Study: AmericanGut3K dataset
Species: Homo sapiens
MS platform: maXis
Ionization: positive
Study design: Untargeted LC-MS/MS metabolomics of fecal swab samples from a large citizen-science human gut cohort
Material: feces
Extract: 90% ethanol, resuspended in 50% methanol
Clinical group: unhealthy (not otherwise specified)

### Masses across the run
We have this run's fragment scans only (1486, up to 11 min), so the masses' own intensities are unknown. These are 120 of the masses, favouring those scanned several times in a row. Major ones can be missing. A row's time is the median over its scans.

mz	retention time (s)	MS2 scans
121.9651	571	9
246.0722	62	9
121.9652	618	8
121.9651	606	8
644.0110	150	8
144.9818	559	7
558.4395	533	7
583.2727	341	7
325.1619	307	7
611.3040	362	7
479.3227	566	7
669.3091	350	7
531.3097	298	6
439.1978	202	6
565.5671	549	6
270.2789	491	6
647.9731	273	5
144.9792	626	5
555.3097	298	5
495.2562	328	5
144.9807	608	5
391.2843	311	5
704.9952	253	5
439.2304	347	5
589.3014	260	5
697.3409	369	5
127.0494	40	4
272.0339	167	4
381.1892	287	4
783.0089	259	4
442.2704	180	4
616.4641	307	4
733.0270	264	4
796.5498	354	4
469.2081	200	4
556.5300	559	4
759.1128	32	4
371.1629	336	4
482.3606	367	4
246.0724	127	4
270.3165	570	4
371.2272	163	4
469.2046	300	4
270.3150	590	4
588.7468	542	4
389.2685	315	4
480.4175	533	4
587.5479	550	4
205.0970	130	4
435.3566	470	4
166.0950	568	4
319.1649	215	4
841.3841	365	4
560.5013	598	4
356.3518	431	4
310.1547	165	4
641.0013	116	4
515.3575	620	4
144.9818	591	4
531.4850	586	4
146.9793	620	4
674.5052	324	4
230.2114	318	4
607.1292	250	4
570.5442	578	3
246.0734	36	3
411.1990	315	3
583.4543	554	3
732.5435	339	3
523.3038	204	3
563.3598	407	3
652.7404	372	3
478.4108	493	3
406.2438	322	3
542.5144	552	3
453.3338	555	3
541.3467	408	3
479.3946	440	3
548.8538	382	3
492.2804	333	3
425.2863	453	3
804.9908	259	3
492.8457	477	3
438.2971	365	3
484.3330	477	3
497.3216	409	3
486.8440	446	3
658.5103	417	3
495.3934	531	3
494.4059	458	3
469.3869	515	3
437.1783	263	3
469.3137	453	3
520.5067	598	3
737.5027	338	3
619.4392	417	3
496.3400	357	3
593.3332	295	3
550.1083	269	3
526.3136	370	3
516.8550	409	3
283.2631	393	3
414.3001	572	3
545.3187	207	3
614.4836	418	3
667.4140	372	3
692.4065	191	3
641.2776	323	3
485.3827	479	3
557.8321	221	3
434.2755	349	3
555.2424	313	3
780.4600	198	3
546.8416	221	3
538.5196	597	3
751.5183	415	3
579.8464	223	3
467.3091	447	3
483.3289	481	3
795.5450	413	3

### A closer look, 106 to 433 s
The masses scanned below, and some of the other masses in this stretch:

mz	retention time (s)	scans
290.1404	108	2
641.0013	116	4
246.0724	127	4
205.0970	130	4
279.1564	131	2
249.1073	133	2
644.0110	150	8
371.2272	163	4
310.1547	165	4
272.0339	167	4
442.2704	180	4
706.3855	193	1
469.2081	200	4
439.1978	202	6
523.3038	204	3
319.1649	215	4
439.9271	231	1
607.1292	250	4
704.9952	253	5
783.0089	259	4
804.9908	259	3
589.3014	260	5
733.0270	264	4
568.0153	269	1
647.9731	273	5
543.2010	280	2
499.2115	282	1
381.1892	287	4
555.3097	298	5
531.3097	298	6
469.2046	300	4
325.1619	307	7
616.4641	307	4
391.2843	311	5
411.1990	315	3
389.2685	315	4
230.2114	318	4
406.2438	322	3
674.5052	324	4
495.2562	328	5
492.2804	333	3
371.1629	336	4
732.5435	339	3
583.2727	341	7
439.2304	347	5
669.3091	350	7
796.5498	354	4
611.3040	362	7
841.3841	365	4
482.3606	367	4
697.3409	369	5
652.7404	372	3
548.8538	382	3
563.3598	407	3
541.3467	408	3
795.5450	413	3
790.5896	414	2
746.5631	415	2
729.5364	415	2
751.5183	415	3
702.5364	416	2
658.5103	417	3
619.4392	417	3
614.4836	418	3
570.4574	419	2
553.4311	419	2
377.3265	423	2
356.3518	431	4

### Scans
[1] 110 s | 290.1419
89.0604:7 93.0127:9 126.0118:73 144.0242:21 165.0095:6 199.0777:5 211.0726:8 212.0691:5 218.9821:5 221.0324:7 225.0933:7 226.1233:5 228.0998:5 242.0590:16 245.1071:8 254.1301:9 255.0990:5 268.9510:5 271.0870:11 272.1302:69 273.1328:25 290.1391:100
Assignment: Losses from the precursor: H2O to 272.1302. Low-mass fragments fit 89.0604 C4H9O2+.

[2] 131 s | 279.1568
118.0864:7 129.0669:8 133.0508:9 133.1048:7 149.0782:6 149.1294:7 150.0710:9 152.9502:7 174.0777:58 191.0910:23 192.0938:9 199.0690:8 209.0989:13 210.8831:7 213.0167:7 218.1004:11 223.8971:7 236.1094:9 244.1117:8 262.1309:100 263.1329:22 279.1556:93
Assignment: Losses from the precursor: NH3 to 262.1309. Low-mass fragments fit 118.0864 C5H12NO2+.

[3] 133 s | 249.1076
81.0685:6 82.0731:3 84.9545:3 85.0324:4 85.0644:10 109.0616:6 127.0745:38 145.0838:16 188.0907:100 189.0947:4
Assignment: Candidate ion formulas, none certain: C9H17N2O6+, score 0.28.

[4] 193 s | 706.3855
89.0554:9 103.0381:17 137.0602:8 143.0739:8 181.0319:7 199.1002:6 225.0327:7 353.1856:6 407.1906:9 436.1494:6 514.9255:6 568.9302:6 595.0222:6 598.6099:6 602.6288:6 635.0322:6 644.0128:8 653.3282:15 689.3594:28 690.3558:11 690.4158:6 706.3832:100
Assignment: Losses from the precursor: NH3 to 689.3594. Low-mass fragments fit 137.0602 C8H9O2+, 103.0381 C4H7O3+.

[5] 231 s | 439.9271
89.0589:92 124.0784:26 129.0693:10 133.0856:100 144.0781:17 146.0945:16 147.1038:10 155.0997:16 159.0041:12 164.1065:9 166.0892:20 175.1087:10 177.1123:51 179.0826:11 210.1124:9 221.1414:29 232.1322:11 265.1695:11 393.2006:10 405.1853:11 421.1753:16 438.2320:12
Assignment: Low-mass fragments fit 129.0693 C10H9+, 89.0589 C4H9O2+. Possible markers: 89.0589 (polyethylene glycol unit).

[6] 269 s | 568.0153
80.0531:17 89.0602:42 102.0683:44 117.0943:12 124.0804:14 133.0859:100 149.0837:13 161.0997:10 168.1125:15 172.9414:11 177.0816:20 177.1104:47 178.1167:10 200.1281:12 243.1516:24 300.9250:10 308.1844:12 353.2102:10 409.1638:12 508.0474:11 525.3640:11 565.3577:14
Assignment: Low-mass fragments fit 133.0859 C6H13O3+, 89.0602 C4H9O2+. Possible markers: 133.0859 (polyethylene glycol unit), 89.0602 (polyethylene glycol unit).

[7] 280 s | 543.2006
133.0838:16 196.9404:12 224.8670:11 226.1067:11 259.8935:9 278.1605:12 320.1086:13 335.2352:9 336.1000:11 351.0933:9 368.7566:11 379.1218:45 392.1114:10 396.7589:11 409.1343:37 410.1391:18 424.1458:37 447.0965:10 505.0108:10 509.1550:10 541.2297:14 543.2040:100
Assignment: Unassigned.

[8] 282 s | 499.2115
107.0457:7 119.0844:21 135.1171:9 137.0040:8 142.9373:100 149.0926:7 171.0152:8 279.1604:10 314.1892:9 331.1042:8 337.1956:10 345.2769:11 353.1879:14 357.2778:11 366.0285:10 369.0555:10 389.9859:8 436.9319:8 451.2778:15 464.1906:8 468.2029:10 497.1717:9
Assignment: Low-mass fragments fit 135.1171 C10H15+, 119.0844 C9H11+.

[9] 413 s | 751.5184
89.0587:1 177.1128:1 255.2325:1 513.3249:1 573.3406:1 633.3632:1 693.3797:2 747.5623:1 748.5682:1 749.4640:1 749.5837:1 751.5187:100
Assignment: Best ion formula, uncertain: C37H76NaO13+. This ion alone may not settle the call.

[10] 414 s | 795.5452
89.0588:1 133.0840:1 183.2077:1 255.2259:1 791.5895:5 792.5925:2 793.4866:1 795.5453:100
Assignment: Ion formula C39H80NaO14+; adduct and structure open. This ion alone may not settle the call.

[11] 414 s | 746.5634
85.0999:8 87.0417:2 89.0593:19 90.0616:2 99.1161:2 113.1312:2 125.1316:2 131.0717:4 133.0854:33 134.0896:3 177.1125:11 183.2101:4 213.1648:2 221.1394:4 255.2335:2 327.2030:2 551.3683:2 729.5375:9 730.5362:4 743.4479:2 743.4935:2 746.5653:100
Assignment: Best ion formula, uncertain: C37H80NO13+.
Possible structures for C37H76O13 [M+NH4]+ (probability): CCCCCCCCCCCCCOCCOCCOCCOCCOCCOCCOCCOCCOCCOCCOCCOCCO: 0.27; CC(C)CCCCCCCCCCOCCOCCOCCOCCOCCOCCOCCOCCOCCOCCOCCOCCO: 0.04; CCCCCCC(CCCCC)COCCOCCOCCOCCOCCOCCOCCOCCOCCOCCOCCOCCO: 0.03; something else: 0.66
Annotated peaks: 746.5653 C37H80NO13+ precursor; 729.5375 C37H77O13+; 221.1394 C13H19NO2+•; 183.2101 C13H27+; 133.0854 C6H13O3+; 125.1316 C9H17+; 113.1312 C8H17+; 99.1161 C7H15+; 89.0593 C4H9O2+

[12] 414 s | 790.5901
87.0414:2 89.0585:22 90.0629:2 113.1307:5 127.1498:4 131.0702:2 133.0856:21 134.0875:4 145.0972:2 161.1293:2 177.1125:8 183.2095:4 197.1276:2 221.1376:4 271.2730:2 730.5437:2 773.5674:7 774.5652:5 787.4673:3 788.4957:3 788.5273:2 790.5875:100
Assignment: Ion C39H84NO14+, likely [M+NH4]+ of C39H80O14; structure open. Likely class: Organooxygen compounds. A better scan would help confirm this.
Possible structures for C39H80O14 [M+NH4]+ (probability): CCCCCCCCCCCCCOCCOCCOCCOCCOCCOCCOCCOCCOCCOCCOCCOCCOCCO: 0.28; something else: 0.72
Annotated peaks: 790.5875 C39H84NO14+ precursor; 221.1376 C10H21O5+; 183.2095 C13H27+; 133.0856 C6H13O3+; 131.0702 C6H11O3+; 89.0585 C4H9O2+

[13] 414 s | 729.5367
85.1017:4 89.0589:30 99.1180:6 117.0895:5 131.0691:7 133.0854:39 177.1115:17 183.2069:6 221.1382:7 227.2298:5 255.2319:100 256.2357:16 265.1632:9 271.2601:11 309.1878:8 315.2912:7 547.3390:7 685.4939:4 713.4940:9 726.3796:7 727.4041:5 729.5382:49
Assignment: Ion C37H77O13+, likely [M+H]+ of C37H76O13; structure open. Likely class: Organooxygen compounds.
Annotated peaks: 729.5382 C37H77O13+ precursor; 265.1632 C12H25O6+; 255.2319 C16H31O2+; 221.1382 C10H21O5+; 133.0854 C6H13O3+; 131.0691 C6H11O3+; 89.0589 C4H9O2+; 85.1017 C6H13+

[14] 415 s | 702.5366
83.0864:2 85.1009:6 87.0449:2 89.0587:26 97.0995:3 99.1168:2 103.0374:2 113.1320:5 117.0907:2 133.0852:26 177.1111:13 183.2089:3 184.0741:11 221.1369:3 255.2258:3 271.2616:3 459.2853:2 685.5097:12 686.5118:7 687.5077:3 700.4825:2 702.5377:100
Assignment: Losses from the precursor: NH3 to 685.5097. Low-mass fragments fit 113.1320 C8H17+, 99.1168 C7H15+, 89.0587 C4H9O2+, 87.0449 C4H7O2+, 85.1009 C6H13+. Possible markers: 89.0587 (polyethylene glycol unit).

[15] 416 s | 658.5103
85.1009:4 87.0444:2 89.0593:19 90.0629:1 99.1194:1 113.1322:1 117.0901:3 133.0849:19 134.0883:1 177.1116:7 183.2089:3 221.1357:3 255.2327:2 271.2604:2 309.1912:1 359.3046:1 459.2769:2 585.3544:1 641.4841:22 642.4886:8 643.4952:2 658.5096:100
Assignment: Tentatively C13-Alcohol-10-ethoxylate, CCCCCCCCCCCCCOCCOCCOCCOCCOCCOCCOCCOCCOCCOCCO or a related isomer (C33H68O11, [M+NH4]+). Likely class: Organooxygen compounds.
Possible structures for C33H68O11 [M+NH4]+ (probability): C13-Alcohol-10-ethoxylate, CCCCCCCCCCCCCOCCOCCOCCOCCOCCOCCOCCOCCOCCOCCO: 0.40; CC(C)CCCCCCCCCCOCCOCCOCCOCCOCCOCCOCCOCCOCCOCCO: 0.07; something else: 0.53
Annotated peaks: 658.5096 C33H72NO11+ precursor; 641.4841 C33H69O11+; 459.2769 C20H43O11+; 309.1912 C14H29O7+; 255.2327 C16H31O2+; 133.0849 C6H13O3+; 117.0901 C6H13O2+; 113.1322 C8H17+; 89.0593 C4H9O2+; 87.0444 C4H7O2+; 85.1009 C6H13+

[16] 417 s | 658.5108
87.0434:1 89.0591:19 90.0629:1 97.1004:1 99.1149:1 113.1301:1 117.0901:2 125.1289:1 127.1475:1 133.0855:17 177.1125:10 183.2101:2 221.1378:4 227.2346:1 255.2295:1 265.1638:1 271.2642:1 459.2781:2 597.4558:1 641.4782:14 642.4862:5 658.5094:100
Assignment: Tentatively C13-Alcohol-10-ethoxylate, CCCCCCCCCCCCCOCCOCCOCCOCCOCCOCCOCCOCCOCCOCCO or a related isomer (C33H68O11, [M+NH4]+). Likely class: Organooxygen compounds.
Possible structures for C33H68O11 [M+NH4]+ (probability): C13-Alcohol-10-ethoxylate, CCCCCCCCCCCCCOCCOCCOCCOCCOCCOCCOCCOCCOCCOCCO: 0.40; CC(C)CCCCCCCCCCOCCOCCOCCOCCOCCOCCOCCOCCOCCOCCO: 0.07; something else: 0.53
Annotated peaks: 658.5094 C33H72NO11+ precursor; 641.4782 C33H69O11+; 597.4558 C31H65O10+; 459.2781 C20H43O11+; 271.2642 C17H35O2+; 265.1638 C12H25O6+; 221.1378 C10H21O5+; 183.2101 C13H27+; 133.0855 C6H13O3+; 127.1475 C9H19+; 117.0901 C6H13O2+; 97.1004 C7H13+; 89.0591 C4H9O2+; 87.0434 C4H7O2+

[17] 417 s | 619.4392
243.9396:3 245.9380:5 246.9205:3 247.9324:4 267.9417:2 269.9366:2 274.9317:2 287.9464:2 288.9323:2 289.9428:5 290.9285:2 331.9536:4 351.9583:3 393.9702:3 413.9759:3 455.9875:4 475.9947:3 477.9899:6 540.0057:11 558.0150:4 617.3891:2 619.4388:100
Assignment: Ion formula C31H64NaO10+; adduct and structure open. This ion alone may not settle the call.

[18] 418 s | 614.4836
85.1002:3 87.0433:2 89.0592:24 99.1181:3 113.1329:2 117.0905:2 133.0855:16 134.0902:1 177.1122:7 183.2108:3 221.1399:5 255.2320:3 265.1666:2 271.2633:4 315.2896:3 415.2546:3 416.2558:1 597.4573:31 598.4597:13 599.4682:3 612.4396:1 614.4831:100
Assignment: Tentatively CCCCCCCCCCCCCOCCOCCOCCOCCOCCOCCOCCOCCOCCO or a related isomer (C31H64O10, [M+NH4]+). Likely class: Organooxygen compounds.
Possible structures for C31H64O10 [M+NH4]+ (probability): CCCCCCCCCCCCCOCCOCCOCCOCCOCCOCCOCCOCCOCCO: 0.37; CC(C)CCCCCCCCCCOCCOCCOCCOCCOCCOCCOCCOCCOCCO: 0.06; CCCCCCCCCCC(C)COCCOCCOCCOCCOCCOCCOCCOCCOCCO: 0.04; something else: 0.53
Annotated peaks: 614.4831 C31H68NO10+ precursor; 597.4573 C31H65O10+; 415.2546 C18H39O10+; 315.2896 C19H39O3+; 271.2633 C17H35O2+; 255.2320 C16H31O2+; 221.1399 C13H19NO2+•; 183.2108 C13H27+; 133.0855 C6H13O3+; 117.0905 C6H13O2+; 113.1329 C8H17+; 89.0592 C4H9O2+; 87.0433 C4H7O2+; 85.1002 C6H13+

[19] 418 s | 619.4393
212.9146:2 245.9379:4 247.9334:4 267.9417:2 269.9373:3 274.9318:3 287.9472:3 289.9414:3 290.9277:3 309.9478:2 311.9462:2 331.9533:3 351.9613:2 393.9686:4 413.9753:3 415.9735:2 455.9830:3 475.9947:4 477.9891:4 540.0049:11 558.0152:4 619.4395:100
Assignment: Appears at about the same time as scan 18, and the two masses fit one molecule, C31H64O10, as [M+NH4]+ there and [M+Na]+ here. The ion is then C31H64NaO10+.

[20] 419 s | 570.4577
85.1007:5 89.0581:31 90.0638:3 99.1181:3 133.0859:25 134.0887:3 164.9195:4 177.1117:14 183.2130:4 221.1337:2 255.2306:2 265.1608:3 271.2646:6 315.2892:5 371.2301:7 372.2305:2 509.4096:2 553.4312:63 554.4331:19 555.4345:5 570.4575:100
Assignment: Ion C29H64NO9+, likely [M+NH4]+ of C29H60O9; structure open. A better scan would help confirm this.
Possible structures for C29H60O9 [M+NH4]+ (probability): CCCCCCCCCCCCCOCCOCCOCCOCCOCCOCCOCCOCCO: 0.10; CC(C)CCCCCCCCCCOCCOCCOCCOCCOCCOCCOCCOCCO: 0.03; something else: 0.87
Annotated peaks: 570.4575 C29H64NO9+ precursor; 553.4312 C29H61O9+; 133.0859 C6H13O3+; 85.1007 C6H13+

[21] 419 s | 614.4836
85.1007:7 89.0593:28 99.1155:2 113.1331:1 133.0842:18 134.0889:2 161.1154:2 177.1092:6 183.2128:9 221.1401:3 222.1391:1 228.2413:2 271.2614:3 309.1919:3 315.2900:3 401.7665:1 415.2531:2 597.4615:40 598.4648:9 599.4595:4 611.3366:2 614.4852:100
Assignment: Best ion formula, uncertain: C31H68NO10+. A better scan would help confirm this.

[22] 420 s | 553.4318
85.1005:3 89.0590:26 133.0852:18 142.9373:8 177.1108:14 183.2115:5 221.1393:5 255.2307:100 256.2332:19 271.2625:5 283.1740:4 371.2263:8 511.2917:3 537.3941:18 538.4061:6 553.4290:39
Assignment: Elutes with scan 20, and together they fit one molecule, C29H60O9, as [M+NH4]+ there and [M+H]+ here. That would make the ion C29H61O9+.
Possible structures for C29H60O9 [M+H]+ (probability): CCCCCCCCCCCCCOCCOCCOCCOCCOCCOCCOCCOCCO: 0.42; something else: 0.58
Annotated peaks: 553.4290 C29H61O9+ precursor; 371.2263 C16H35O9+; 283.1740 C12H27O7+; 271.2625 C17H35O2+; 255.2307 C16H31O2+; 221.1393 C10H21O5+; 183.2115 C13H27+; 133.0852 C6H13O3+; 89.0590 C4H9O2+

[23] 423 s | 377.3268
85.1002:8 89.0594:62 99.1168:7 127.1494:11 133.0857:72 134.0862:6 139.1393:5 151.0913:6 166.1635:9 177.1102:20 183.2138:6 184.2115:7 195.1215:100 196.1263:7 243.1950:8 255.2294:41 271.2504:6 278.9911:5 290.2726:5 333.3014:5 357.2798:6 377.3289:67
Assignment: Low-mass fragments fit 99.1168 C7H15+, 89.0594 C4H9O2+, 85.1002 C6H13+. Possible markers: 89.0594 (polyethylene glycol unit). Candidate ion formulas, none certain: C21H45O5+, score 0.41.

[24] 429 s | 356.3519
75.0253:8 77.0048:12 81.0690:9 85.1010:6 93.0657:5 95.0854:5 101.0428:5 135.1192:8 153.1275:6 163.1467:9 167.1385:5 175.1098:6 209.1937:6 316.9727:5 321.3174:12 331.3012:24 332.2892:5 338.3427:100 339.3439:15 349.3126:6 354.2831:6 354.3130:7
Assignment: Ion C22H46NO2+, likely [M+H]+ of C22H45NO2; structure open.
Annotated peaks: 338.3427 C22H44NO+; 163.1467 C12H19+; 153.1275 C10H17O+; 95.0854 C7H11+; 85.1010 C6H13+; 81.0690 C6H9+

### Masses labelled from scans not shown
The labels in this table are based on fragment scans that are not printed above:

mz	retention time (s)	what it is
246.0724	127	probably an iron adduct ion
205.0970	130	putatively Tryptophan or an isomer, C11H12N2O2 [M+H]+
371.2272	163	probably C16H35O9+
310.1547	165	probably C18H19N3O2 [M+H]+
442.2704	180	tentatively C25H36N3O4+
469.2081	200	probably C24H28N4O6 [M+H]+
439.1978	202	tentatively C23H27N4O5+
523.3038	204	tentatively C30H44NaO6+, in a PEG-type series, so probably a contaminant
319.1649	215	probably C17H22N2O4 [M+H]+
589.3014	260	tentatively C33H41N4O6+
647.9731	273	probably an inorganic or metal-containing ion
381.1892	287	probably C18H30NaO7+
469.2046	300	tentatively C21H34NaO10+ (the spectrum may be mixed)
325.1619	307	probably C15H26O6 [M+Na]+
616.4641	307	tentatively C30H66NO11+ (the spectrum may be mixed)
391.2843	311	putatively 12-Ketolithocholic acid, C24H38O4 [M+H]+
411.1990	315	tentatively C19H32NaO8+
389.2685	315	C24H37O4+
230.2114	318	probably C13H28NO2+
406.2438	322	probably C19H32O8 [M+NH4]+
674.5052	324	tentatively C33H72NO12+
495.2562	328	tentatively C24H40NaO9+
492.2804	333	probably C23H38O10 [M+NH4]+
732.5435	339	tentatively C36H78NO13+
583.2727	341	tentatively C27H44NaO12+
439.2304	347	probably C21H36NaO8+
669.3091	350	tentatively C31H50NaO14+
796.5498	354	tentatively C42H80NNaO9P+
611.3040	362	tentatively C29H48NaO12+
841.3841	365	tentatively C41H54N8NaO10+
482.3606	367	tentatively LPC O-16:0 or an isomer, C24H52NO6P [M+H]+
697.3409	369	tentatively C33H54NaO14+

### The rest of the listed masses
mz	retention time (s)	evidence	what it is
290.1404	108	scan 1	unknown
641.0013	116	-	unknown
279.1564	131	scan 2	unknown
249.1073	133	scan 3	unknown
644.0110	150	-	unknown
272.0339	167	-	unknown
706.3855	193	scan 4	unknown
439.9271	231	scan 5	unknown
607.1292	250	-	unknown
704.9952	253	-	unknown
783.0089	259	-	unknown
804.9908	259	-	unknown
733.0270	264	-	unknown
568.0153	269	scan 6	unknown
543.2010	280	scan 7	unknown
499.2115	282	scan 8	unknown
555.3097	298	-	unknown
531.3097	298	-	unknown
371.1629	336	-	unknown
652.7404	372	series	probably a PEG-type polymer or detergent, in a series 44.026 Da apart in neutral mass
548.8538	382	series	probably a PEG-type polymer or detergent, in a series 44.026 Da apart in neutral mass
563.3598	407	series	probably a PEG-type polymer or detergent, in a series 44.026 Da apart in neutral mass
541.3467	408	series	probably a PEG-type polymer or detergent, in a series 44.026 Da apart in neutral mass
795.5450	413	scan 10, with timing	probably [M+Na]+ of the molecule that gives 790.5896 (C39H80O14), in a PEG-type series, so probably a contaminant
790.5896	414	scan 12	probably C39H80O14 [M+NH4]+, in a PEG-type series, so probably a contaminant
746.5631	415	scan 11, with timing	probably [M+NH4]+ of the molecule that gives 729.5364 (C37H76O13)
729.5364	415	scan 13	probably C37H76O13 [M+H]+
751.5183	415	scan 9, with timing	probably [M+Na]+ of the molecule that gives 729.5364 (C37H76O13)
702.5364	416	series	probably a PEG-type polymer or detergent, in a series 44.026 Da apart in neutral mass
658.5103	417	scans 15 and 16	tentatively C13-Alcohol-10-ethoxylate or an isomer, C33H68O11 [M+NH4]+, usually a lab contaminant
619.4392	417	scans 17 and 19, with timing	probably [M+Na]+ of the molecule that gives 614.4836 (tentatively CCCCCCCCCCCCCOCCOCCOCCOCCOCCOCCOCCOCCOCCO or an isomer), usually a lab contaminant
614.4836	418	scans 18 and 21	tentatively CCCCCCCCCCCCCOCCOCCOCCOCCOCCOCCOCCOCCOCCO or an isomer, C31H64O10 [M+NH4]+, usually a lab contaminant
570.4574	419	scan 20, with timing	probably [M+NH4]+ of the molecule that gives 553.4311 (C29H60O9)
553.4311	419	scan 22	probably C29H60O9 [M+H]+
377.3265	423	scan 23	unknown
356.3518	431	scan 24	probably C22H45NO2 [M+H]+

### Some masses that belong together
- At 414 s, 2 masses probably come from one molecule, C39H80O14, in a PEG-type series, so probably a contaminant: 790.5896 [M+NH4]+ and 795.5450 [M+Na]+.
- At 415 s, 3 masses probably come from one molecule, C37H76O13: 729.5364 [M+H]+, 751.5183 [M+Na]+ and 746.5631 [M+NH4]+.
- At 418 s, 2 masses probably come from one molecule, tentatively CCCCCCCCCCCCCOCCOCCOCCOCCOCCOCCOCCOCCOCCO or an isomer (C31H64O10), usually a lab contaminant: 614.4836 [M+NH4]+ and 619.4392 [M+Na]+.
- At 419 s, 2 masses probably come from one molecule, C29H60O9: 553.4311 [M+H]+ and 570.4574 [M+NH4]+.